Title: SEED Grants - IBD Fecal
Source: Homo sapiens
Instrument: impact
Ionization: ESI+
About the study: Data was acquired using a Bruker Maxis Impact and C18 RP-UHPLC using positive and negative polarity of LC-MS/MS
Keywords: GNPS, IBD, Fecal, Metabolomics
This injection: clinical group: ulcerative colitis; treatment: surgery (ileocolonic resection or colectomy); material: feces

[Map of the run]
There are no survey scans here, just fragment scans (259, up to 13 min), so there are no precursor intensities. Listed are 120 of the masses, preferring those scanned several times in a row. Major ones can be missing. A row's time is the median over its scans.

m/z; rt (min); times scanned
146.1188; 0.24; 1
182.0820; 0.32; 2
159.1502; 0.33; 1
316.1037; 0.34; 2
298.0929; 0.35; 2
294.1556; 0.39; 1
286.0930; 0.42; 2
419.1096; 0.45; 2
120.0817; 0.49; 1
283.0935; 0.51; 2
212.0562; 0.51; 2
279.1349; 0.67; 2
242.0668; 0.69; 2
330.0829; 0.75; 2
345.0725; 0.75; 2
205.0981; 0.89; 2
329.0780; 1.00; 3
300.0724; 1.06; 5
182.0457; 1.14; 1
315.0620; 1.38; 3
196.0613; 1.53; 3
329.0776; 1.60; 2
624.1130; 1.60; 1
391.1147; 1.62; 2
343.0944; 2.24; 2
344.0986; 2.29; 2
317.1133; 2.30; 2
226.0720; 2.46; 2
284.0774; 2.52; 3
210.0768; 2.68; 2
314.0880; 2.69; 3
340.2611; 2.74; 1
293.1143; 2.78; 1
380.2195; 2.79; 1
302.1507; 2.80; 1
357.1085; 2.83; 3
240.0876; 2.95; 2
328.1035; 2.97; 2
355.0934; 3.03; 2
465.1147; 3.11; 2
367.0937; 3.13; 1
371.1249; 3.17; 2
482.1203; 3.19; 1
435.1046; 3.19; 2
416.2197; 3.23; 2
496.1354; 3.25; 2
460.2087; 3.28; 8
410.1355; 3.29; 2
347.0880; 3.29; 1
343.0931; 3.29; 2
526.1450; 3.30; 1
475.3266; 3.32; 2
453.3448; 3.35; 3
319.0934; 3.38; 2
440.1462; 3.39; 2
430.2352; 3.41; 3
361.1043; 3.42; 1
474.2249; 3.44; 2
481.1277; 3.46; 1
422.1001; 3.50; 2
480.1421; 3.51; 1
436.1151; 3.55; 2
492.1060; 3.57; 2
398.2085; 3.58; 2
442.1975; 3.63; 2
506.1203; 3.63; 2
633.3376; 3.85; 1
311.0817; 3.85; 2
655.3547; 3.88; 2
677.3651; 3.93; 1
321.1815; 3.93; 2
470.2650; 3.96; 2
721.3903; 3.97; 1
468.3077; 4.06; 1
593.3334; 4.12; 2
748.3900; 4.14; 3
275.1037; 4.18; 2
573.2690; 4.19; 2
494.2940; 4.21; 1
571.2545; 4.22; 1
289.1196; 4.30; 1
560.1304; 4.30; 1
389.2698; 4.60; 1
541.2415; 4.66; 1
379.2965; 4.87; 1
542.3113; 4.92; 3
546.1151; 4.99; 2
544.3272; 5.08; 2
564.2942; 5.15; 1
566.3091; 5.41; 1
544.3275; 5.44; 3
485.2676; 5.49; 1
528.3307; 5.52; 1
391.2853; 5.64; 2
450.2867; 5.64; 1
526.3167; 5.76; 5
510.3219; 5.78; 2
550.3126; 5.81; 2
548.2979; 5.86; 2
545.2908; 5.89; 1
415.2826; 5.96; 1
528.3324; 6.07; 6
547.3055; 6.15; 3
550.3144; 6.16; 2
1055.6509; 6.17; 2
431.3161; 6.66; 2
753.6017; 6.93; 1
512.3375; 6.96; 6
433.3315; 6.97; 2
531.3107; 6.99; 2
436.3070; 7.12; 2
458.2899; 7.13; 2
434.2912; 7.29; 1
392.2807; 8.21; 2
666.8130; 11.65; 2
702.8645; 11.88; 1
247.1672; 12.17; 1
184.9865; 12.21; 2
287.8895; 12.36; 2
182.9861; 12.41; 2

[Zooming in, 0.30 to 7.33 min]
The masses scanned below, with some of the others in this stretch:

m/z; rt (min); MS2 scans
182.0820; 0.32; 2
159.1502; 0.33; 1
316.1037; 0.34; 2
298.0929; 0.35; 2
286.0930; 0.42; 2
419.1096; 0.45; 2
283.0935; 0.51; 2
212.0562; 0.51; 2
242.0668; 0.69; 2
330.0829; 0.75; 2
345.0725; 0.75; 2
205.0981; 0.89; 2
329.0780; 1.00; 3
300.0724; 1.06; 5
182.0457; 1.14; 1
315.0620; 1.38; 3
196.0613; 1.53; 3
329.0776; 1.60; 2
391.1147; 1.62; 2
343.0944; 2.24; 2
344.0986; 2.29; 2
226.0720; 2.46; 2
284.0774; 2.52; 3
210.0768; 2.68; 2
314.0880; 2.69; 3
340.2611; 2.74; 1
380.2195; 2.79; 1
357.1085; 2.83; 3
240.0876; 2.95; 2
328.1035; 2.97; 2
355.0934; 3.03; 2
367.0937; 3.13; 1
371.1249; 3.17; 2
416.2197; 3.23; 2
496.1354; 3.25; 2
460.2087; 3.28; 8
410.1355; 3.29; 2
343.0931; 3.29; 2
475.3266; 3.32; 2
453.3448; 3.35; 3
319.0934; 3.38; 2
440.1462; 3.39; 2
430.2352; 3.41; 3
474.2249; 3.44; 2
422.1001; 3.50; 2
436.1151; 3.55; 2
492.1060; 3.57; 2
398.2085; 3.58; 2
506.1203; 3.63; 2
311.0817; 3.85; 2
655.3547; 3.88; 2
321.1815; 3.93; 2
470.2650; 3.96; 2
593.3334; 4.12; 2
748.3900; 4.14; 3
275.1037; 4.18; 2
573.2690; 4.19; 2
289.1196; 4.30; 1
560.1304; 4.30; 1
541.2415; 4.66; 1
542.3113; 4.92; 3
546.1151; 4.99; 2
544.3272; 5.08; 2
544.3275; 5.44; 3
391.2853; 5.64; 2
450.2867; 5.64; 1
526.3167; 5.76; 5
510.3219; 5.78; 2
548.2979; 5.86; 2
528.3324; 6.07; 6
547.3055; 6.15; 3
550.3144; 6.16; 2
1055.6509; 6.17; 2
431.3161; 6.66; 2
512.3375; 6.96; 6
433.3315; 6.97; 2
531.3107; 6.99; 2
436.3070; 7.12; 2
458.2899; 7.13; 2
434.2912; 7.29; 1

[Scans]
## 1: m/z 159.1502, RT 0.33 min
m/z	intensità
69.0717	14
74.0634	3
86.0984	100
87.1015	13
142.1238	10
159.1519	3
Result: Ion formula probably C8H19N2O+. This scan alone may not settle the call. Much of the strong signal is not assigned to this ion.

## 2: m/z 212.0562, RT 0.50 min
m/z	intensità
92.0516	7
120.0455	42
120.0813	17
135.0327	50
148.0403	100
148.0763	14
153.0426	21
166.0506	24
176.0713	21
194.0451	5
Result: C9H10NO5+; most likely C9H9NO5 as [M+H]+. No structure assigned.
Chance of each structure for C9H9NO5 [M+H]+:
  O=C(O)CNc1c(O)cccc1C(=O)O (in silico), p=11%
  3-(carboxymethylamino)-2-hydroxybenzoic acid, O=C(O)CNc1cccc(C(=O)O)c1O, p=6%
  5-(carboxymethylamino)-2-hydroxybenzoic acid, O=C(O)CNc1ccc(O)c(C(=O)O)c1, p=5%
  none of these, p=78%
Fragment ions:
  120.0455: C7H6NO+ (loss of C2H4O4)
  135.0327: C7H5NO2+•
  148.0403: C8H6NO2+ (loss of CH2O2 + H2O)
  153.0426: C7H7NO3+•
  166.0506: C8H8NO3+ (loss of CH2O2)
  194.0451: C9H8NO4+ (loss of H2O)

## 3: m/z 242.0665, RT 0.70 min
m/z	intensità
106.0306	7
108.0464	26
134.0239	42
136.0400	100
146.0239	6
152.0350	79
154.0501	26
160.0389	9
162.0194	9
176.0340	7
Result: C10H12NO6+; most likely C10H11NO6 as [M+H]+. No structure assigned.
Chance of each structure for C10H11NO6 [M+H]+:
  O=C(O)c1cc(NC(=O)C(O)CO)ccc1O (in silico), p=17%
  none of these, p=83%
Fragment ions:
  134.0239: C7H4NO2+
  136.0400: C7H6NO2+
  152.0350: C7H6NO3+ (loss of C3H6O3)
  154.0501: C7H8NO3+ (loss of C3H4O3)

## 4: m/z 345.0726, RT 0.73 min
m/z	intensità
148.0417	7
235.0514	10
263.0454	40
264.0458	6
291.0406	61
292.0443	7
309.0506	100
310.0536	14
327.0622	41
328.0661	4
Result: C16H13N2O7+; most likely C16H12N2O7 as [M+H]+. No structure assigned.

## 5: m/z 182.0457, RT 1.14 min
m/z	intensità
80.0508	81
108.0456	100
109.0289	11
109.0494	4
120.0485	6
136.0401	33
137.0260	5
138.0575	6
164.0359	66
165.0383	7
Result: Neutral losses: H2O to 164.0359, CH2O2 to 136.0401, C2H2O3 to 108.0456. By mass alone: 109.0289 C6H5O2+, 108.0456 C6H6NO+.

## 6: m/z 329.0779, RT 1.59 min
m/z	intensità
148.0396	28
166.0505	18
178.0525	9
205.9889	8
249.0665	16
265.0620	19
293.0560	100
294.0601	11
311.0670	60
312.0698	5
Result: C16H13N2O6+; most likely C16H12N2O6 as [M+H]+. No structure assigned.
Chance of each structure for C16H12N2O6 [M+H]+:
  Actinocin, Cc1c2oc3c(C)ccc(C(=O)O)c3nc-2c(C(=O)O)c(N)c1=O, p=11%
  none of these, p=89%
Fragment ions:
  148.0396: C8H6NO2+
  166.0505: C8H8NO3+
  249.0665: C15H9N2O2+ (loss of CH4O4)
  265.0620: C15H9N2O3+ (loss of CH2O2 + H2O)
  311.0670: C16H11N2O5+ (loss of H2O)

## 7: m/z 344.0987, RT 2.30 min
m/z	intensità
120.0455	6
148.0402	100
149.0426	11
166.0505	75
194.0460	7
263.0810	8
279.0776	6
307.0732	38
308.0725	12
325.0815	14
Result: C14H18NO9+; most likely C14H17NO9 as [M+H]+. No structure assigned.
Fragment ions:
  120.0455: C7H6NO+
  148.0402: C8H6NO2+
  166.0505: C8H8NO3+
  194.0460: C9H8NO4+
  325.0815: C14H15NO8+•

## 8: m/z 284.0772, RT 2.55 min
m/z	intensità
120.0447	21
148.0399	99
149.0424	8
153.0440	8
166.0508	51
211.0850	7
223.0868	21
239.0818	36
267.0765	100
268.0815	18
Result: C12H14NO7+; most likely C12H13NO7 as [M+H]+. No structure assigned.

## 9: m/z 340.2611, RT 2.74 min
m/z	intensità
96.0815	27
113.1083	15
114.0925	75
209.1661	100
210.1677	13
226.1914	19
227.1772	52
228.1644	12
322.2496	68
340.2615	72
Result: Likely O=C1CCCCCNC(=O)CCCCCNC(=O)CCCCCN1 (C18H33N3O3, [M+H]+).
Chance of each structure for C18H33N3O3 [M+H]+:
  O=C1CCCCCNC(=O)CCCCCNC(=O)CCCCCN1, p=74%
  none of these, p=26%
Fragment ions:
  96.0815: C6H10N+
  113.1083: C6H13N2+
  114.0925: C6H12NO+
  209.1661: C12H21N2O+
  227.1772: C12H23N2O2+
  322.2496: C18H32N3O2+ (loss of H2O)
  340.2615: precursor

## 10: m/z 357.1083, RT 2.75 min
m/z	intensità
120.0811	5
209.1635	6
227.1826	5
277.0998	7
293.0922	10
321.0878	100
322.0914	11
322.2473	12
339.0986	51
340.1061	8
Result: C18H17N2O6+; most likely C18H16N2O6 as [M+H]+. No structure assigned.
Chance of each structure for C18H16N2O6 [M+H]+:
  minocromil, CCCc1c2nc(C(=O)O)cc(NC)c2cc2c(=O)cc(C(=O)O)oc12, p=6%
  CC1(C)C=Cc2cc(-c3c(C(=O)O)c(N)[nH]c(=O)c3C(=O)O)ccc2O1, p=3%
  CCCCc1cc2c(=O)cc(C(=O)O)[nH]c2c2c(=O)cc(C(=O)O)[nH]c12, p=3%
  none of these, p=88%
Fragment ions:
  120.0811: C8H10N+
  277.0998: C17H13N2O2+ (loss of CH4O4)
  321.0878: C18H13N2O4+ (loss of 2 H2O)
  339.0986: C18H15N2O5+ (loss of H2O)

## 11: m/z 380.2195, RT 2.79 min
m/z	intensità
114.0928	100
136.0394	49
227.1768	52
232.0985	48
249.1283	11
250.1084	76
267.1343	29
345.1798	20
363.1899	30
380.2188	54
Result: Ion formula probably C19H30N3O5+.
Fragment ions:
  114.0928: C6H12NO+
  136.0394: C7H6NO2+
  227.1768: C12H23N2O2+
  232.0985: C13H14NO3+
  249.1283: C18H17O+
  250.1084: C13H16NO4+
  380.2188: precursor

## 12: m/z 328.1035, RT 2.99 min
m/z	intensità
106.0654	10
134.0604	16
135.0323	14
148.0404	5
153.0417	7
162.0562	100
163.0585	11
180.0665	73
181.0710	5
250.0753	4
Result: C14H18NO8+; most likely C14H17NO8 as [M+H]+. No structure assigned.
Fragment ions:
  106.0654: C7H8N+
  134.0604: C8H8NO+
  135.0323: C7H5NO2+•
  148.0404: C8H6NO2+
  162.0562: C9H8NO2+
  180.0665: C9H10NO3+

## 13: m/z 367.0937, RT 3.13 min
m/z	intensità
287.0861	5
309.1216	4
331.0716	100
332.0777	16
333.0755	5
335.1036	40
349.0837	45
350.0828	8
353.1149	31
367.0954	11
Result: C19H15N2O6+; most likely C19H14N2O6 as [M+H]+. No structure assigned.

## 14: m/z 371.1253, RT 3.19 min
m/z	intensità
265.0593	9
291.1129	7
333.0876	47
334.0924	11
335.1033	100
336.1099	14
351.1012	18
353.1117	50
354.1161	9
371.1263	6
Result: The ion is C19H19N2O6+.

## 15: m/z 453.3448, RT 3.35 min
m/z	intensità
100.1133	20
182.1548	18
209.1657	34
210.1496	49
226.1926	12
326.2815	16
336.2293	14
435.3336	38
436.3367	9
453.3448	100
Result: The ion is C24H45N4O4+. Likely class: Lactams.
Fragment ions:
  100.1133: C6H14N+
  182.1548: C11H20NO+
  209.1657: C12H21N2O+
  210.1496: C12H20NO2+
  226.1926: C12H24N3O+
  326.2815: C18H36N3O2+
  336.2293: C18H30N3O3+
  453.3448: precursor

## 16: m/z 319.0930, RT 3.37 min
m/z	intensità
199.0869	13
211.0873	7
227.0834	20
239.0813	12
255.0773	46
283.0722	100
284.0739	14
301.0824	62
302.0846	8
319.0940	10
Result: C15H15N2O6+; most likely C15H14N2O6 as [M+H]+. No structure assigned.
Fragment ions:
  199.0869: C12H11N2O+
  211.0873: C13H11N2O+
  227.0834: C13H11N2O2+ (loss of C2H4O4)
  255.0773: C14H11N2O3+ (loss of CH2O2 + H2O)
  283.0722: C15H11N2O4+ (loss of 2 H2O)
  301.0824: C15H13N2O5+ (loss of H2O)
  319.0940: precursor

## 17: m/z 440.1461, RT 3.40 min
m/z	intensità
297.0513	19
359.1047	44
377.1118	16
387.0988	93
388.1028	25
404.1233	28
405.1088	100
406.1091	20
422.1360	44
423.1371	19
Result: Neutral losses: H2O to 422.1360, H2O + NH3 to 405.1088. Tentative formulas, best first: C22H22N3O7+, score 0.64. The first would be C22H21N3O7 as [M+H]+. Assuming C22H22N3O7+: fragments: 422.1360 C22H20N3O6+, 405.1088 C22H17N2O6+, 387.0988 C22H15N2O5+, 359.1047 C21H15N2O4+, 297.0513 C15H9N2O5+.

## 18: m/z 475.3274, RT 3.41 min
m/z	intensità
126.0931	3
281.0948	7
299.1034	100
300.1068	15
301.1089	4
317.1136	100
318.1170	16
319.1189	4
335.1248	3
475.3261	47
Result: The ion is C24H44N4NaO4+. Another ion of the same compound would help confirm this. Much of the strong signal is not assigned to this ion.

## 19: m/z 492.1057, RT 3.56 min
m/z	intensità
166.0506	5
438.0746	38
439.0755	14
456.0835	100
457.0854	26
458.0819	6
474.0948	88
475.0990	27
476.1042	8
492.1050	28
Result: Neutral losses: 3 H2O to 438.0746.

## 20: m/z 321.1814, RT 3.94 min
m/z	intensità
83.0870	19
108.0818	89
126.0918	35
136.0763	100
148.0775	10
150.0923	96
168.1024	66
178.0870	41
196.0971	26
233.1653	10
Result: C17H25N2O4+; most likely C17H24N2O4 as [M+H]+. No structure assigned. This scan alone may not settle the call.
Fragment ions:
  83.0870: C6H11+
  108.0818: C7H10N+
  126.0918: C7H12NO+
  136.0763: C8H10NO+
  148.0775: C9H10NO+
  150.0923: C9H12NO+
  168.1024: C9H14NO2+
  178.0870: C10H12NO2+
  196.0971: C10H14NO3+
  233.1653: C14H21N2O+ (loss of C3H4O3)

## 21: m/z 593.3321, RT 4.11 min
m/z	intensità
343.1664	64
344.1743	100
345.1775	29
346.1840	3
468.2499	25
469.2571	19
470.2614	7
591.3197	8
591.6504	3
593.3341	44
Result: C33H45N4O6+; most likely C33H44N4O6 as [M+H]+. No structure assigned. Likely class: Tetrapyrroles and derivatives.
Chance of each structure for C33H44N4O6 [M+H]+:
  CCC1=C(C)C(Cc2[nH]c(C=C3N=C(CC4NC(=O)C(C)C4CC)C(C)=C3CCC(=O)O)c(CCC(=O)O)c2C)NC1=O (in silico), p=16%
  none of these, p=84%
Fragment ions:
  343.1664: C19H23N2O4+
  344.1743: C19H24N2O4+•
  593.3341: precursor

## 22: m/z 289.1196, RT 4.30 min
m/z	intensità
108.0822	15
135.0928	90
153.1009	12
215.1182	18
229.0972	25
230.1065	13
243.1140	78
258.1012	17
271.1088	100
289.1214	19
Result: C15H17N2O4+; most likely C15H16N2O4 as [M+H]+. No structure assigned.
Fragment ions:
  108.0822: C7H10N+
  135.0928: C8H11N2+
  215.1182: C13H15N2O+ (loss of C2H2O3)
  230.1065: C13H14N2O2+•
  243.1140: C14H15N2O2+ (loss of CH2O2)
  258.1012: C14H14N2O3+•
  271.1088: C15H15N2O3+ (loss of H2O)
  289.1214: precursor

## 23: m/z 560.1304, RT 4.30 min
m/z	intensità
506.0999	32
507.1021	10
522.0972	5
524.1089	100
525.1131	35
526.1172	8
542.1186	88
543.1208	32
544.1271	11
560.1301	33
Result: Level 4: C30H15F2N7O3 | [M+H]+.
Fragment ions:
  542.1186: C30H14F2N7O2+ (loss of H2O)
  560.1301: precursor

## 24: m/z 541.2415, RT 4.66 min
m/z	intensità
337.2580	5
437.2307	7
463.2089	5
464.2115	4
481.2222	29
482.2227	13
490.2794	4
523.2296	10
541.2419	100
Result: Ion formula probably C28H38NaO9+. This scan alone may not settle the call.

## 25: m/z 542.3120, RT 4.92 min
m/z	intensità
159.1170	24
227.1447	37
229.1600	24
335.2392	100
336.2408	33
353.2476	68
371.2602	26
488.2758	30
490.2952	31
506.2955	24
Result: Not annotated.

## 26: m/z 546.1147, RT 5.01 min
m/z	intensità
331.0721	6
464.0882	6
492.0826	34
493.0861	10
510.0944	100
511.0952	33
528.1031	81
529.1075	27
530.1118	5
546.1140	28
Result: C27H20N3O10+; most likely C27H19N3O10 as [M+H]+. No structure assigned.

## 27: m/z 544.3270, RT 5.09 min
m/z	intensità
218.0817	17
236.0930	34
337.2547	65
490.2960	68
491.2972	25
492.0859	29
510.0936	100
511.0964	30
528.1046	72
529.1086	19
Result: The ion is C31H46NO7+. This scan alone may not settle the call.

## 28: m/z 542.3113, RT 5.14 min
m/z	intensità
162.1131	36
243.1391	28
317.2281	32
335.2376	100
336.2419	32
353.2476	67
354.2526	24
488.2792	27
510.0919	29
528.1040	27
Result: Neutral losses: 3 H2O to 488.2792. By mass alone: 162.1131 C7H16NO3+.

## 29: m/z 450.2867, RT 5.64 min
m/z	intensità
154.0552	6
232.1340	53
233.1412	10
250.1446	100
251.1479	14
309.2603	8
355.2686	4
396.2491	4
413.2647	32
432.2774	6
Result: Ion formula probably C25H40NO6+. This scan alone may not settle the call.
Fragment ions:
  232.1340: C14H18NO2+
  250.1446: C14H20NO3+
  309.2603: C23H33+
  432.2774: C25H38NO5+ (loss of H2O)

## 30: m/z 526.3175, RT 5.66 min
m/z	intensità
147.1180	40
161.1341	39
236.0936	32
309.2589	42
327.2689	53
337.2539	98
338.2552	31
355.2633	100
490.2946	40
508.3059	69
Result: By mass alone: 147.1180 C11H15+.

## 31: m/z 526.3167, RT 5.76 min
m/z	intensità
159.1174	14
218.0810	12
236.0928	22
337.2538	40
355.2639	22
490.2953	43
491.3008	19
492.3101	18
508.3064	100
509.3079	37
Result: Ion formula probably C31H44NO6+.

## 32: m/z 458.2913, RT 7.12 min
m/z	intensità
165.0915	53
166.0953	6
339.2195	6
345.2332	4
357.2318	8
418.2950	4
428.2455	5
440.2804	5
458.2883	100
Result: C25H41NNaO5+; most likely C25H41NO5 as [M+Na]+. No structure assigned. Another ion of the same compound would help confirm this.
Fragment ions:
  165.0915: C10H13O2+
  339.2195: C19H31O5+
  357.2318: C22H31NO3+•
  440.2804: C25H39NNaO4+ (loss of H2O)
  458.2883: precursor

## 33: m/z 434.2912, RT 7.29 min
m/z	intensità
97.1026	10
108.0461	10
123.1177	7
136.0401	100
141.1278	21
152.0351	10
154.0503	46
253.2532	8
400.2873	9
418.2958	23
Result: The ion is C25H40NO5+. Likely class: Benzene and substituted derivatives.
Fragment ions:
  97.1026: C7H13+
  123.1177: C9H15+
  136.0401: C7H6NO2+
  141.1278: C9H17O+
  152.0351: C7H6NO3+
  154.0503: C7H8NO3+
  253.2532: C17H33O+

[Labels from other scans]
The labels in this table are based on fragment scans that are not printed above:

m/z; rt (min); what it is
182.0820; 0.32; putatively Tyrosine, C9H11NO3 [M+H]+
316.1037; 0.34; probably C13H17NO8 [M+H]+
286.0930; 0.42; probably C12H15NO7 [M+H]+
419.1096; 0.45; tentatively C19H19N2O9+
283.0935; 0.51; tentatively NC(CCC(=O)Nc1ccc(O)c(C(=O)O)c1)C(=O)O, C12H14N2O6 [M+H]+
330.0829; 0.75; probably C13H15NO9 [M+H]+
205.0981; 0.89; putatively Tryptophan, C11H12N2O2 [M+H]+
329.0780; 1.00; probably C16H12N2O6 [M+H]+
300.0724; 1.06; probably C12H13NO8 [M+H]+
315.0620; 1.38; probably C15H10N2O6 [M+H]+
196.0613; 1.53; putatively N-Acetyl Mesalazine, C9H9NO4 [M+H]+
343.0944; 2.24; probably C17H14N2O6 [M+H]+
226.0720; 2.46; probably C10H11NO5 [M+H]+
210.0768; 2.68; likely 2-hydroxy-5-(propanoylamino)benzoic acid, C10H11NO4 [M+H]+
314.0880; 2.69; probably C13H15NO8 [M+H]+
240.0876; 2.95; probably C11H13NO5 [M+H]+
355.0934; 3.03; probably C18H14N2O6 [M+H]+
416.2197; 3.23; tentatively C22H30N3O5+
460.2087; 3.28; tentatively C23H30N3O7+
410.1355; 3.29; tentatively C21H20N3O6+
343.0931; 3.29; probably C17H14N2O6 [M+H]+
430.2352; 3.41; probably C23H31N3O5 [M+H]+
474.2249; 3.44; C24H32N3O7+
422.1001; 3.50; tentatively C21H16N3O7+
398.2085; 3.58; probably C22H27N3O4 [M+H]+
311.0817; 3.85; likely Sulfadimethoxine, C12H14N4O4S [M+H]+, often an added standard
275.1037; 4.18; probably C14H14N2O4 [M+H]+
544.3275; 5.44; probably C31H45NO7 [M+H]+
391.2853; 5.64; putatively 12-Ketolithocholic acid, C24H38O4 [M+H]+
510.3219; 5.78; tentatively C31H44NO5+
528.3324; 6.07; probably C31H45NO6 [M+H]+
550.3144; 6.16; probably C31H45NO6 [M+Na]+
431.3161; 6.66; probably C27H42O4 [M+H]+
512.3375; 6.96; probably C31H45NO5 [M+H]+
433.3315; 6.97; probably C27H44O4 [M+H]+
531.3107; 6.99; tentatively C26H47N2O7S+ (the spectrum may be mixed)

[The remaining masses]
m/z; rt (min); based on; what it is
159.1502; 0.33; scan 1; tentatively C8H19N2O+ (the spectrum may be mixed)
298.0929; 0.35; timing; probably [M+H-H2O]+ of the molecule that gives 316.1037 (C13H17NO8)
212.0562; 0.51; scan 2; probably C9H9NO5 [M+H]+
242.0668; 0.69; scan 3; probably C10H11NO6 [M+H]+
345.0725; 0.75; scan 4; probably C16H12N2O7 [M+H]+
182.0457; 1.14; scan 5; unassigned
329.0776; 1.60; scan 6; probably C16H12N2O6 [M+H]+
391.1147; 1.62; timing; probably [2M+H]+ of the molecule that gives 196.0613 (putatively N-Acetyl Mesalazine)
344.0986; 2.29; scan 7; probably C14H17NO9 [M+H]+
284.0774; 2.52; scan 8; probably C12H13NO7 [M+H]+
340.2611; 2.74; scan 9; likely O=C1CCCCCNC(=O)CCCCCNC(=O)CCCCCN1, C18H33N3O3 [M+H]+, usually a lab contaminant
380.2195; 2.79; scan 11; tentatively C19H30N3O5+
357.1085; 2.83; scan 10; probably C18H16N2O6 [M+H]+
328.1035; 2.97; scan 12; probably C14H17NO8 [M+H]+
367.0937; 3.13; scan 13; probably C19H14N2O6 [M+H]+
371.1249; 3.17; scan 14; probably C19H19N2O6+
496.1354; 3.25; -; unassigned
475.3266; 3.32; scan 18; probably C24H44N4NaO4+ (the spectrum may be mixed)
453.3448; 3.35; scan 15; C24H45N4O4+
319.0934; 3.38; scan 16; probably C15H14N2O6 [M+H]+
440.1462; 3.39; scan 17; unassigned
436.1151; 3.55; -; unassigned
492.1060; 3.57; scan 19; unassigned
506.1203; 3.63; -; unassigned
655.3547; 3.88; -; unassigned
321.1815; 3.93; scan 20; probably C17H24N2O4 [M+H]+
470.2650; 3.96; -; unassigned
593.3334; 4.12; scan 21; probably C33H44N4O6 [M+H]+
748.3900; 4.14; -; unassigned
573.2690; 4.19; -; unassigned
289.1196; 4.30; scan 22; probably C15H16N2O4 [M+H]+
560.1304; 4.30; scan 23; probably C30H15F2N7O3 [M+H]+
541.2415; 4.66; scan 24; tentatively C28H38NaO9+
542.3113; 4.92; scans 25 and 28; unassigned
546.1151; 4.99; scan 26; probably C27H19N3O10 [M+H]+
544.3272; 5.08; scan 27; probably C31H46NO7+
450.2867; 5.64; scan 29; tentatively C25H40NO6+
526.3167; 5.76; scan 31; tentatively C31H44NO6+
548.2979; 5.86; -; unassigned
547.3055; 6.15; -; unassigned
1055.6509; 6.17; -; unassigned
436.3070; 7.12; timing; probably [M+H]+ of the molecule that gives 458.2899 (C25H41NO5)
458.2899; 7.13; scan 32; probably C25H41NO5 [M+Na]+
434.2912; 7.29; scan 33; C25H40NO5+

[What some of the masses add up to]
- At 0.34 min, 2 masses probably come from one molecule, C13H17NO8: 316.1037 [M+H]+ and 298.0929 [M+H-H2O]+.
- At 1.53 min, 2 masses probably come from one molecule, putatively N-Acetyl Mesalazine (C9H9NO4): 196.0613 [M+H]+ and 391.1147 [2M+H]+.
- At 7.13 min, 2 masses probably come from one molecule, C25H41NO5: 458.2899 [M+Na]+ and 436.3070 [M+H]+.